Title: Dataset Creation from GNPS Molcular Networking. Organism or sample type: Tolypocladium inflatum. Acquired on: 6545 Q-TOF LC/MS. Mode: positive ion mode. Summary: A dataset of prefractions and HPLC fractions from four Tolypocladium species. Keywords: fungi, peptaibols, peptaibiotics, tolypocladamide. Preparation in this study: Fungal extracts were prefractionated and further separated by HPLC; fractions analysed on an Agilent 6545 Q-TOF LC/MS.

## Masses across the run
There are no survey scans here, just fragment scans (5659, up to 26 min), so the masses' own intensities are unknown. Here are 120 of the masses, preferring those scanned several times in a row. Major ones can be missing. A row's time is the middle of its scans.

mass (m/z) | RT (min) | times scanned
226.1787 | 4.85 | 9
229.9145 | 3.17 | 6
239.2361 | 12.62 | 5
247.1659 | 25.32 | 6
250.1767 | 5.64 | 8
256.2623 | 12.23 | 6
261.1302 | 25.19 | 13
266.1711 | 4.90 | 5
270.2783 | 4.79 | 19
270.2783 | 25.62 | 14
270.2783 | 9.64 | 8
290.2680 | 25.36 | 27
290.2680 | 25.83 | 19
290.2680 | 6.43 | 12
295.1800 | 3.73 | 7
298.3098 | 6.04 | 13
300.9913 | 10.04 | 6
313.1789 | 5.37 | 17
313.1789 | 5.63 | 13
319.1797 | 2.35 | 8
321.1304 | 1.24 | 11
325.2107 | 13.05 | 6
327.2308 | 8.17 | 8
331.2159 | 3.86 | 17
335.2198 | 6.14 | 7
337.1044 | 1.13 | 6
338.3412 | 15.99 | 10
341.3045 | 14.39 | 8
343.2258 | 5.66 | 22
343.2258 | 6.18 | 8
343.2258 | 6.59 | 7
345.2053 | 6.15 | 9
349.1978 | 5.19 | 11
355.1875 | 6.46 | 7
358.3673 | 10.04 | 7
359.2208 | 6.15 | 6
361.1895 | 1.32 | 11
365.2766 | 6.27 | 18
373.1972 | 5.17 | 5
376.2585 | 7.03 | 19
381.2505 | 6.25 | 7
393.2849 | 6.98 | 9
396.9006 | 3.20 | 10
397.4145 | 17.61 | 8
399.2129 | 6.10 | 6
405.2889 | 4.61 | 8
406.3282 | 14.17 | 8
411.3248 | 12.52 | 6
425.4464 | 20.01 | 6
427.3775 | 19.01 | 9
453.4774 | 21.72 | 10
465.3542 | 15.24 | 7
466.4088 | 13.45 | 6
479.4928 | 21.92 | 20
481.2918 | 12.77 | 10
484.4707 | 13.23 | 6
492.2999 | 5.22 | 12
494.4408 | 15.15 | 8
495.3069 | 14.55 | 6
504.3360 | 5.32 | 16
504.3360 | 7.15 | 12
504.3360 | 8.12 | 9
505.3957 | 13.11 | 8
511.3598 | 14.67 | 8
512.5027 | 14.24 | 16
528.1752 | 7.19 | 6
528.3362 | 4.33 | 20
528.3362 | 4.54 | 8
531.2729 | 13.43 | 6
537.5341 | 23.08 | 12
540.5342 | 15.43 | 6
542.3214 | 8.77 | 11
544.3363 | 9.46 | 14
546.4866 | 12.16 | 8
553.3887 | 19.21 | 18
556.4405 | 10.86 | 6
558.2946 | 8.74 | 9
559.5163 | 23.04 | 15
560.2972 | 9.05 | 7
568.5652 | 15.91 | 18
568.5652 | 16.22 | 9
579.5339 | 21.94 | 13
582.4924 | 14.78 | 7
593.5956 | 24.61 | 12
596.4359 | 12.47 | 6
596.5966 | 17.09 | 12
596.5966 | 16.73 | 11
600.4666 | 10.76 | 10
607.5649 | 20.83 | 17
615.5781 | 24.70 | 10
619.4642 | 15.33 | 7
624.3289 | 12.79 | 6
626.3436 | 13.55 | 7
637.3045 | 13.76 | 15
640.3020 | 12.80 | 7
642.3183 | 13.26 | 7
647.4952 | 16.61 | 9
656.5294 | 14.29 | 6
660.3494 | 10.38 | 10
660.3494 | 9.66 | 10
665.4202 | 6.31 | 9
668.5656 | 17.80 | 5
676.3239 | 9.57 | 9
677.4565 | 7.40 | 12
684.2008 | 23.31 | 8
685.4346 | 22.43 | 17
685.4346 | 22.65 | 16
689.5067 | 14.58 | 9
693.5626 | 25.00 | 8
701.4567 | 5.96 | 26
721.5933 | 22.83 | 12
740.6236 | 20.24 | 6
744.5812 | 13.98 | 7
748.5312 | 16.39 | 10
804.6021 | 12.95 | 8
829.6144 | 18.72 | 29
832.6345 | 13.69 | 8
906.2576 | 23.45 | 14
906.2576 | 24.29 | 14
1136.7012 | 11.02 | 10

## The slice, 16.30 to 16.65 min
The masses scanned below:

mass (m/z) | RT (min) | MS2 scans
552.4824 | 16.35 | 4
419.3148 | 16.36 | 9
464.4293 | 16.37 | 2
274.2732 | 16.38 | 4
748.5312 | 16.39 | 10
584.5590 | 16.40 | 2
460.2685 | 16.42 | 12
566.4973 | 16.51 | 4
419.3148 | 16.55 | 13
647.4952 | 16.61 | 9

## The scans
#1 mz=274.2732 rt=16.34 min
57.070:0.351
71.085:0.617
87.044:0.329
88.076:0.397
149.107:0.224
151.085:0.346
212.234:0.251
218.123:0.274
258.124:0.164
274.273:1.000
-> Ion formula C16H36NO2+; adduct and structure open.

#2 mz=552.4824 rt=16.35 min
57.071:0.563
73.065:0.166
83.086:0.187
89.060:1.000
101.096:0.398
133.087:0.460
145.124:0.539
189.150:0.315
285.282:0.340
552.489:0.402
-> [M+NH4]+ of C30H62O7; a weak lead is CCCCCCCCCCCCCCCCCCOCCOCCOCCOCCOCCOCCO or something close to it. This scan alone may not settle the call.
Assigned peaks: 552.489 C30H66NO7+ precursor | 189.150 C10H21O3+ | 101.096 C6H13O+ | 83.086 C6H11+ | 73.065 C4H9O+ | 57.071 C4H9+

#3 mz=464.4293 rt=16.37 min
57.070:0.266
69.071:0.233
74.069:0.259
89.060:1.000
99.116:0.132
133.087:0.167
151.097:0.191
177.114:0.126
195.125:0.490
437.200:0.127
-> Ion formula probably C26H58NO5+.
Assigned peaks: 151.097 C6H15O4+ | 99.116 C7H15+ | 57.070 C4H9+
Chance of each structure for C26H54O5 [M+NH4]+: 2-[2-[2-(2-octadecoxyethoxy)ethoxy]ethoxy]ethanol, CCCCCCCCCCCCCCCCCCOCCOCCOCCOCCO 38% | not listed 62%

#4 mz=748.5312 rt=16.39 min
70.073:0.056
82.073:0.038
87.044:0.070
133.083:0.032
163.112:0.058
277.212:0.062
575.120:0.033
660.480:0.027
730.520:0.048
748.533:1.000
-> Ion formula probably C41H75NNaO9+. Another ion of the same compound would help confirm this.

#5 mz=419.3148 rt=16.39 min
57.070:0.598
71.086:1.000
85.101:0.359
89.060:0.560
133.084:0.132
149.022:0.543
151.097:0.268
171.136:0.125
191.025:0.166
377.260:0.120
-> Likely formula C26H42O4 ([M+H]+, ion C26H43O4+). Class: Benzene and substituted derivatives.
Assigned peaks: 151.097 C6H15O4+ | 85.101 C6H13+ | 71.086 C5H11+ | 57.070 C4H9+
Chance of each structure for C26H42O4 [M+H]+: Maxacalcitol, C=C1C(=CC=C2CCCC3(C)C2CCC3C(C)OCCC(C)(C)O)CC(O)CC1O 24% | Diisononyl phthalate, CC(C)CCCCCCOC(=O)c1ccccc1C(=O)OCCCCCCC(C)C 12% | Bis(3,5,5-trimethylhexyl) phthalate, CC(CCOC(=O)c1ccccc1C(=O)OCCC(C)CC(C)(C)C)CC(C)(C)C 4% | not listed 60%

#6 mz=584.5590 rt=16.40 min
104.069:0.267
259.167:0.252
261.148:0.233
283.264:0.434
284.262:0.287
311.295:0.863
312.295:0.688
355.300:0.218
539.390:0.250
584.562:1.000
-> Ion formula probably C36H74NO4+.

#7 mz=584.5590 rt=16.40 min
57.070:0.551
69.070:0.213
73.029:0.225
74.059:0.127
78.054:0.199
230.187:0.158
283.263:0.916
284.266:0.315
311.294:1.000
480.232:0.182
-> Likely formula C36H70O4 ([M+NH4]+, ion C36H74NO4+).

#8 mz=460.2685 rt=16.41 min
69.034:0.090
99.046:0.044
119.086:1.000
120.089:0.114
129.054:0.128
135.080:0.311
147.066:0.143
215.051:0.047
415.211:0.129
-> Ion formula C26H38NO6+; adduct and structure open. This scan alone may not settle the call.
Assigned peaks: 415.211 C24H31O6+ (loss of C2H7N) | 147.066 C6H11O4+ | 135.080 C9H11O+ | 129.054 C6H9O3+ | 119.086 C9H11+ | 69.034 C4H5O+

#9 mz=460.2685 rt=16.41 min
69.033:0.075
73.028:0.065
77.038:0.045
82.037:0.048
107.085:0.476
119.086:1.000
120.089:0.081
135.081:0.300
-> Ion formula C26H38NO6+; adduct and structure open. This scan alone may not settle the call.
Assigned peaks: 135.081 C9H11O+ | 119.086 C9H11+ | 107.085 C8H11+ | 77.038 C6H5+ | 73.028 C3H5O2+ | 69.033 C4H5O+

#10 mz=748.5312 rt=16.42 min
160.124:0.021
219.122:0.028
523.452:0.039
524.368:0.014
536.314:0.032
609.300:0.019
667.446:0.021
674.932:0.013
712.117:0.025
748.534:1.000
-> Ion formula probably C41H75NNaO9+. Another ion of the same compound would help confirm this.

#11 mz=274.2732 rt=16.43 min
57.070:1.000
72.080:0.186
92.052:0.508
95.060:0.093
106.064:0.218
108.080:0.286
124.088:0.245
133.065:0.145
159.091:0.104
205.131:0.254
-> Ion formula C16H36NO2+; adduct and structure open.

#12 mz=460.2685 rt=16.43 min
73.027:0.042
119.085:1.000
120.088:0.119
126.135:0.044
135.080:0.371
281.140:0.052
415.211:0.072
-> Ion formula C26H38NO6+; adduct and structure open. This scan alone may not settle the call.
Assigned peaks: 415.211 C24H31O6+ (loss of C2H7N) | 281.140 C15H21O5+ | 135.080 C9H11O+ | 119.085 C9H11+

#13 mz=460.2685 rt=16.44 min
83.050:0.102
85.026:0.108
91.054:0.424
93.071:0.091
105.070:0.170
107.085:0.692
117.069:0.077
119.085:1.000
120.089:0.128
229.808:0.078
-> Ion formula probably C26H38NO6+. This scan alone may not settle the call.
Assigned peaks: 119.085 C9H11+ | 107.085 C8H11+ | 105.070 C8H9+ | 93.071 C7H9+ | 91.054 C7H7+ | 83.050 C5H7O+

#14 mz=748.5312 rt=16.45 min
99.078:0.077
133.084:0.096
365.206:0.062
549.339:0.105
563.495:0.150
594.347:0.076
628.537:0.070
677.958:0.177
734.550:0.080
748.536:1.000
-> Ion formula probably C41H75NNaO9+. Another ion of the same compound would help confirm this.

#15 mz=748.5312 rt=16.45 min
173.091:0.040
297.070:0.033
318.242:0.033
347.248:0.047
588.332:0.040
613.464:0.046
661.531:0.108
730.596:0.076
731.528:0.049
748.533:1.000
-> Ion formula probably C41H75NNaO9+. Another ion of the same compound would help confirm this.

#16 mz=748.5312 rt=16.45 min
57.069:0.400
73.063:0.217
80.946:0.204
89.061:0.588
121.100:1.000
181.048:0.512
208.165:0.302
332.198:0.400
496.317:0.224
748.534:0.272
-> Tentatively the lipid HexCer 35:3;O3 (C41H75NO9, [M+Na]+). Another ion of the same compound would help confirm this.
Assigned peaks: 748.534 C41H75NNaO9+ precursor | 57.069 C4H9+

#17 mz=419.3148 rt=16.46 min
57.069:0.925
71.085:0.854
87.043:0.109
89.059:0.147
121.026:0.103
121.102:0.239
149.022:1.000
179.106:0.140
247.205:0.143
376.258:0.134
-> Ion formula C26H43O4+; adduct and structure open. Class: Benzene and substituted derivatives. This scan alone may not settle the call.
Assigned peaks: 179.106 C11H15O2+ | 121.102 C9H13+ | 71.085 C5H11+ | 57.069 C4H9+

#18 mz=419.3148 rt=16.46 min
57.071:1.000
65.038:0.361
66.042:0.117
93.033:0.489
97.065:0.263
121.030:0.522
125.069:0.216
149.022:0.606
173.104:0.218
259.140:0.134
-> Likely formula C26H42O4 ([M+H]+, ion C26H43O4+). Class: Benzene and substituted derivatives. This scan alone may not settle the call.
Assigned peaks: 97.065 C6H9O+ | 93.033 C6H5O+ | 65.038 C5H5+ | 57.071 C4H9+
Chance of each structure for C26H42O4 [M+H]+: Diisononyl phthalate, CC(C)CCCCCCOC(=O)c1ccccc1C(=O)OCCCCCCC(C)C 21% | Octyl decyl phthalate, CCCCCCCCCCOC(=O)c1ccccc1C(=O)OCCCCCCCC 5% | Dinonyl phthalate, CCCCCCCCCOC(=O)c1ccccc1C(=O)OCCCCCCCCC 4% | not listed 70%

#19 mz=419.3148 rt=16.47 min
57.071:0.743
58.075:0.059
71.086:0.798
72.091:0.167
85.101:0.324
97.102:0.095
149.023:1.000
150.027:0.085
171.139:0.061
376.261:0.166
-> Small ions: 97.102 C7H13+, 85.101 C6H13+, 71.086 C5H11+. Formula: undetermined. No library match.

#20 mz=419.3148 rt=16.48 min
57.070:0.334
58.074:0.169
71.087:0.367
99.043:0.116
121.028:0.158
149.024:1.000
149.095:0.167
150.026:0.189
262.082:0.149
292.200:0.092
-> [M+H]+ of C26H42O4; a weak lead is Diisononyl phthalate, CC(C)CCCCCCOC(=O)c1ccccc1C(=O)OCCCCCCC(C)C or something close to it. Class: Benzene and substituted derivatives. This scan alone may not settle the call.
Assigned peaks: 149.024 C8H5O3+ | 121.028 C7H5O2+ | 57.070 C4H9+
Chance of each structure for C26H42O4 [M+H]+: Diisononyl phthalate, CC(C)CCCCCCOC(=O)c1ccccc1C(=O)OCCCCCCC(C)C 34% | Bis(3,5,5-trimethylhexyl) phthalate, CC(CCOC(=O)c1ccccc1C(=O)OCCC(C)CC(C)(C)C)CC(C)(C)C 8% | CC(C)CCCCCCCOC(=O)c1ccccc1C(=O)OCCCCCC(C)C 6% | Dinonyl phthalate, CCCCCCCCCOC(=O)c1ccccc1C(=O)OCCCCCCCCC 3% | bis(2,6-dimethylheptyl) benzene-1,2-dicarboxylate, CC(C)CCCC(C)COC(=O)c1ccccc1C(=O)OCC(C)CCCC(C)C 3% | not listed 46%

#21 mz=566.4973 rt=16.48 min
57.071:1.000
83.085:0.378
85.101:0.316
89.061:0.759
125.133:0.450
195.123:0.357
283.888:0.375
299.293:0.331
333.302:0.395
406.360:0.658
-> Ion formula probably C31H68NO7+. This scan alone may not settle the call.
Assigned peaks: 333.302 C19H41O4+ | 195.123 C8H19O5+ | 125.133 C9H17+ | 85.101 C6H13+ | 83.085 C6H11+ | 57.071 C4H9+

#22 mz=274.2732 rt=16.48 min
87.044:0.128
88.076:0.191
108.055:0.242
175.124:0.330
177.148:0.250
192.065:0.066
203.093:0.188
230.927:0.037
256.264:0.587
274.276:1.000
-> Mass differences fit H2O to 256.264. Small ions: 88.076 C4H10NO+. Formula: undetermined. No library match.

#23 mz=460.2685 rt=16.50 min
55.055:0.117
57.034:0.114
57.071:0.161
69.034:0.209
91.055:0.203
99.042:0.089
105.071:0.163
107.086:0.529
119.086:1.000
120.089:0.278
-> Ion formula probably C26H38NO6+. This scan alone may not settle the call.
Assigned peaks: 119.086 C9H11+ | 107.086 C8H11+ | 105.071 C8H9+ | 91.055 C7H7+ | 69.034 C4H5O+ | 57.071 C4H9+ | 57.034 C3H5O+ | 55.055 C4H7+

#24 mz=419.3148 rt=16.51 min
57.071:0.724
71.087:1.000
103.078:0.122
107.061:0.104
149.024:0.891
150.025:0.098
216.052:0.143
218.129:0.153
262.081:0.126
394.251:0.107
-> Ion formula C26H43O4+; adduct and structure open. This scan alone may not settle the call.

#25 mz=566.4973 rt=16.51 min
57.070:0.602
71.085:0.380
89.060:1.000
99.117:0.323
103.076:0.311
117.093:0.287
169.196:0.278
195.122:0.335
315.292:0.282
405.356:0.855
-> Likely formula C31H64O7 ([M+NH4]+, ion C31H68NO7+).
Assigned peaks: 195.122 C8H19O5+ | 169.196 C12H25+ | 103.076 C5H11O2+ | 99.117 C7H15+ | 71.085 C5H11+ | 57.070 C4H9+
Chance of each structure for C31H64O7 [M+NH4]+: CCCCCCCCCCCCCOCCOCCOCCOCCOCCOCCOCCCCCC 19% | CCCCCCCCCCCCCCCOCCOCCOCCOCCOCCOCCOCCCC 5% | CCCCCCCCCCCCCCCOCC(C)OCC(C)OCC(C)OCC(C)OCCOCCO 5% | CCCCCCCCCCCCOCCOCCOCCOCCOCCOCCOCCCCCCC 5% | not listed 66%

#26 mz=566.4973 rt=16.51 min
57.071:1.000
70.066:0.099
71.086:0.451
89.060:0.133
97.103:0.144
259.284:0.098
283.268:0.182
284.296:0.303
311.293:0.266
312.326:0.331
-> Ion formula probably C31H68NO7+.

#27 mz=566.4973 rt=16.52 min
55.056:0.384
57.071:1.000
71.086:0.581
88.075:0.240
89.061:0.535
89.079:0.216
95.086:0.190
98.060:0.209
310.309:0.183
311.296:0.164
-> Ion formula probably C31H68NO7+. This scan alone may not settle the call.

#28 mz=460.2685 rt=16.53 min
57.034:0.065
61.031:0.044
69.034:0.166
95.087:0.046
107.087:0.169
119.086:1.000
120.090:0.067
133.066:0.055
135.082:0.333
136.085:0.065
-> Ion formula probably C26H38NO6+. This scan alone may not settle the call.
Assigned peaks: 119.086 C9H11+ | 69.034 C4H5O+ | 57.034 C3H5O+

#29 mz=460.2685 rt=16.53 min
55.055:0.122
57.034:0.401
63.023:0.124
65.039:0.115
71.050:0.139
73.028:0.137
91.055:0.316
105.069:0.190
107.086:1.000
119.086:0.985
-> Ion formula probably C26H38NO6+. This scan alone may not settle the call.
Assigned peaks: 119.086 C9H11+ | 107.086 C8H11+ | 105.069 C8H9+ | 91.055 C7H7+ | 73.028 C3H5O2+ | 65.039 C5H5+ | 63.023 C5H3+ | 57.034 C3H5O+ | 55.055 C4H7+

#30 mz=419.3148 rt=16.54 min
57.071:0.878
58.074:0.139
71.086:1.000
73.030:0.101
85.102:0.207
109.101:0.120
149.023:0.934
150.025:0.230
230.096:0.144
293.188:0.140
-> Likely formula C26H42O4 ([M+H]+, ion C26H43O4+). Class: Benzene and substituted derivatives. This scan alone may not settle the call.
Assigned peaks: 149.023 C8H5O3+ | 109.101 C8H13+ | 85.102 C6H13+ | 71.086 C5H11+ | 57.071 C4H9+
Chance of each structure for C26H42O4 [M+H]+: Diisononyl phthalate, CC(C)CCCCCCOC(=O)c1ccccc1C(=O)OCCCCCCC(C)C 5% | Octyl decyl phthalate, CCCCCCCCCCOC(=O)c1ccccc1C(=O)OCCCCCCCC 4% | bis(2,3-dimethylheptan-2-yl) benzene-1,2-dicarboxylate, CCCCC(C)C(C)(C)OC(=O)c1ccccc1C(=O)OC(C)(C)C(C)CCCC 3% | Dinonyl phthalate, CCCCCCCCCOC(=O)c1ccccc1C(=O)OCCCCCCCCC 3% | not listed 85%

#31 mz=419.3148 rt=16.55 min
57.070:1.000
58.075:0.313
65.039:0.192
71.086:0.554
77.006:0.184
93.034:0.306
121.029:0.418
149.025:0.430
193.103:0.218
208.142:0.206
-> [M+H]+ of C26H42O4; a weak lead is Diisononyl phthalate, CC(C)CCCCCCOC(=O)c1ccccc1C(=O)OCCCCCCC(C)C or something close to it. Class: Benzene and substituted derivatives. This scan alone may not settle the call.
Assigned peaks: 121.029 C7H5O2+ | 93.034 C6H5O+ | 71.086 C5H11+ | 65.039 C5H5+ | 57.070 C4H9+
Chance of each structure for C26H42O4 [M+H]+: Diisononyl phthalate, CC(C)CCCCCCOC(=O)c1ccccc1C(=O)OCCCCCCC(C)C 10% | Bis(3,5,5-trimethylhexyl) phthalate, CC(CCOC(=O)c1ccccc1C(=O)OCCC(C)CC(C)(C)C)CC(C)(C)C 5% | CC(C)CCCCCCCOC(=O)c1ccccc1C(=O)OCCCCCC(C)C 4% | bis(2,6-dimethylheptyl) benzene-1,2-dicarboxylate, CC(C)CCCC(C)COC(=O)c1ccccc1C(=O)OCC(C)CCCC(C)C 4% | bis(4,5-dimethylheptyl) benzene-1,2-dicarboxylate, CCC(C)C(C)CCCOC(=O)c1ccccc1C(=O)OCCCC(C)C(C)CC 3% | not listed 74%

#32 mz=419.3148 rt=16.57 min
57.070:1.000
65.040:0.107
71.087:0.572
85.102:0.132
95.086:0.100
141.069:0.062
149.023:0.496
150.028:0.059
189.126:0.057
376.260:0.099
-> Likely formula C26H42O4 ([M+H]+, ion C26H43O4+). Class: Benzene and substituted derivatives. This scan alone may not settle the call.
Assigned peaks: 149.023 C8H5O3+ | 141.069 C11H9+ | 95.086 C7H11+ | 65.040 C5H5+ | 57.070 C4H9+
Chance of each structure for C26H42O4 [M+H]+: Diisononyl phthalate, CC(C)CCCCCCOC(=O)c1ccccc1C(=O)OCCCCCCC(C)C 5% | Octyl decyl phthalate, CCCCCCCCCCOC(=O)c1ccccc1C(=O)OCCCCCCCC 4% | bis(2,3-dimethylheptan-2-yl) benzene-1,2-dicarboxylate, CCCCC(C)C(C)(C)OC(=O)c1ccccc1C(=O)OC(C)(C)C(C)CCCC 3% | Dinonyl phthalate, CCCCCCCCCOC(=O)c1ccccc1C(=O)OCCCCCCCCC 3% | not listed 85%

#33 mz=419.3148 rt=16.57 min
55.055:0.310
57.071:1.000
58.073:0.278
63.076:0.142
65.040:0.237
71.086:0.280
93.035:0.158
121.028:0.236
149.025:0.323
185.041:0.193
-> Ion formula C26H43O4+; adduct and structure open.

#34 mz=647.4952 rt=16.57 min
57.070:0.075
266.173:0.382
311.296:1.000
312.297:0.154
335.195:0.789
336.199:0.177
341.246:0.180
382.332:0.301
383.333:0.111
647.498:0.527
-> Likely formula C36H68N2O6 ([M+Na]+, ion C36H68N2NaO6+).
Assigned peaks: 647.498 C36H68N2NaO6+ precursor | 382.332 C23H44NO3+ | 341.246 C21H34NaO2+ | 335.195 C16H28N2NaO4+ | 311.296 C20H39O2+ | 266.173 C13H25NNaO3+ | 57.070 C4H9+

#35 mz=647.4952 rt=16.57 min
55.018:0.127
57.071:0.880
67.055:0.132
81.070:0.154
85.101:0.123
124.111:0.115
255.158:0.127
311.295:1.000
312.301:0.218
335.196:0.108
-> Likely formula C36H68N2O6 ([M+Na]+, ion C36H68N2NaO6+). This scan alone may not settle the call.
Assigned peaks: 335.196 C16H28N2NaO4+ | 311.295 C20H39O2+ | 255.158 C14H23O4+ | 85.101 C6H13+ | 81.070 C6H9+ | 55.018 C3H3O+

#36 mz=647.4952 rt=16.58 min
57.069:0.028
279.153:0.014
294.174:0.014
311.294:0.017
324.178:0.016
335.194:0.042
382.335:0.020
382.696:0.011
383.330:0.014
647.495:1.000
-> Ion formula probably C36H68N2NaO6+. This scan alone may not settle the call.

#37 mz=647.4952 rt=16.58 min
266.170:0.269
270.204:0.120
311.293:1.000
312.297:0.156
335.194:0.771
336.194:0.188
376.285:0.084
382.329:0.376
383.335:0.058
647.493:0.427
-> Likely formula C36H68N2O6 ([M+Na]+, ion C36H68N2NaO6+).
Assigned peaks: 647.493 C36H68N2NaO6+ precursor | 382.329 C21H45NNaO3+ | 376.285 C23H38NO3+ | 335.194 C16H28N2NaO4+ | 270.204 C13H29NNaO3+

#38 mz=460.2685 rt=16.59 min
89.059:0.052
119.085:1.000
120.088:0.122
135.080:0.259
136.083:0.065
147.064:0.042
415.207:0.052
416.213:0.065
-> Ion formula probably C26H38NO6+. This scan alone may not settle the call.
Assigned peaks: 135.080 C9H11O+ | 119.085 C9H11+

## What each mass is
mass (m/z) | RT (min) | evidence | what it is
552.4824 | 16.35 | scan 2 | tentatively CCCCCCCCCCCCCCCCCCOCCOCCOCCOCCOCCOCCO or an isomer, C30H62O7 [M+NH4]+, usually a lab contaminant
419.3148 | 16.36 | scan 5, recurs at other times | probably C26H42O4 [M+H]+ (perhaps background, or a peak's tail)
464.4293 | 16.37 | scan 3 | tentatively C26H58NO5+, in a PEG-type series, so probably a contaminant
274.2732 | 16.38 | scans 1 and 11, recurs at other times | probably C16H36NO2+ (perhaps background, or a peak's tail)
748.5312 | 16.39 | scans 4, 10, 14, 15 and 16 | tentatively HexCer 35:3;O3, C41H75NO9 [M+Na]+
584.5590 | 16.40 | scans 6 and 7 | probably C36H70O4 [M+NH4]+
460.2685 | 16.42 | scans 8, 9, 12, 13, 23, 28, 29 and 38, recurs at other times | probably C26H38NO6+ (perhaps background, or a peak's tail)
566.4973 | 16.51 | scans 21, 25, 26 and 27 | probably C31H64O7 [M+NH4]+
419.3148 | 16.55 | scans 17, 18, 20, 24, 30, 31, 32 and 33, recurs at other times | tentatively Diisononyl phthalate or an isomer, C26H42O4 [M+H]+, usually a lab contaminant (perhaps background, or a peak's tail)
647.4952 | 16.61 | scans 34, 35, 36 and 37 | probably C36H68N2O6 [M+Na]+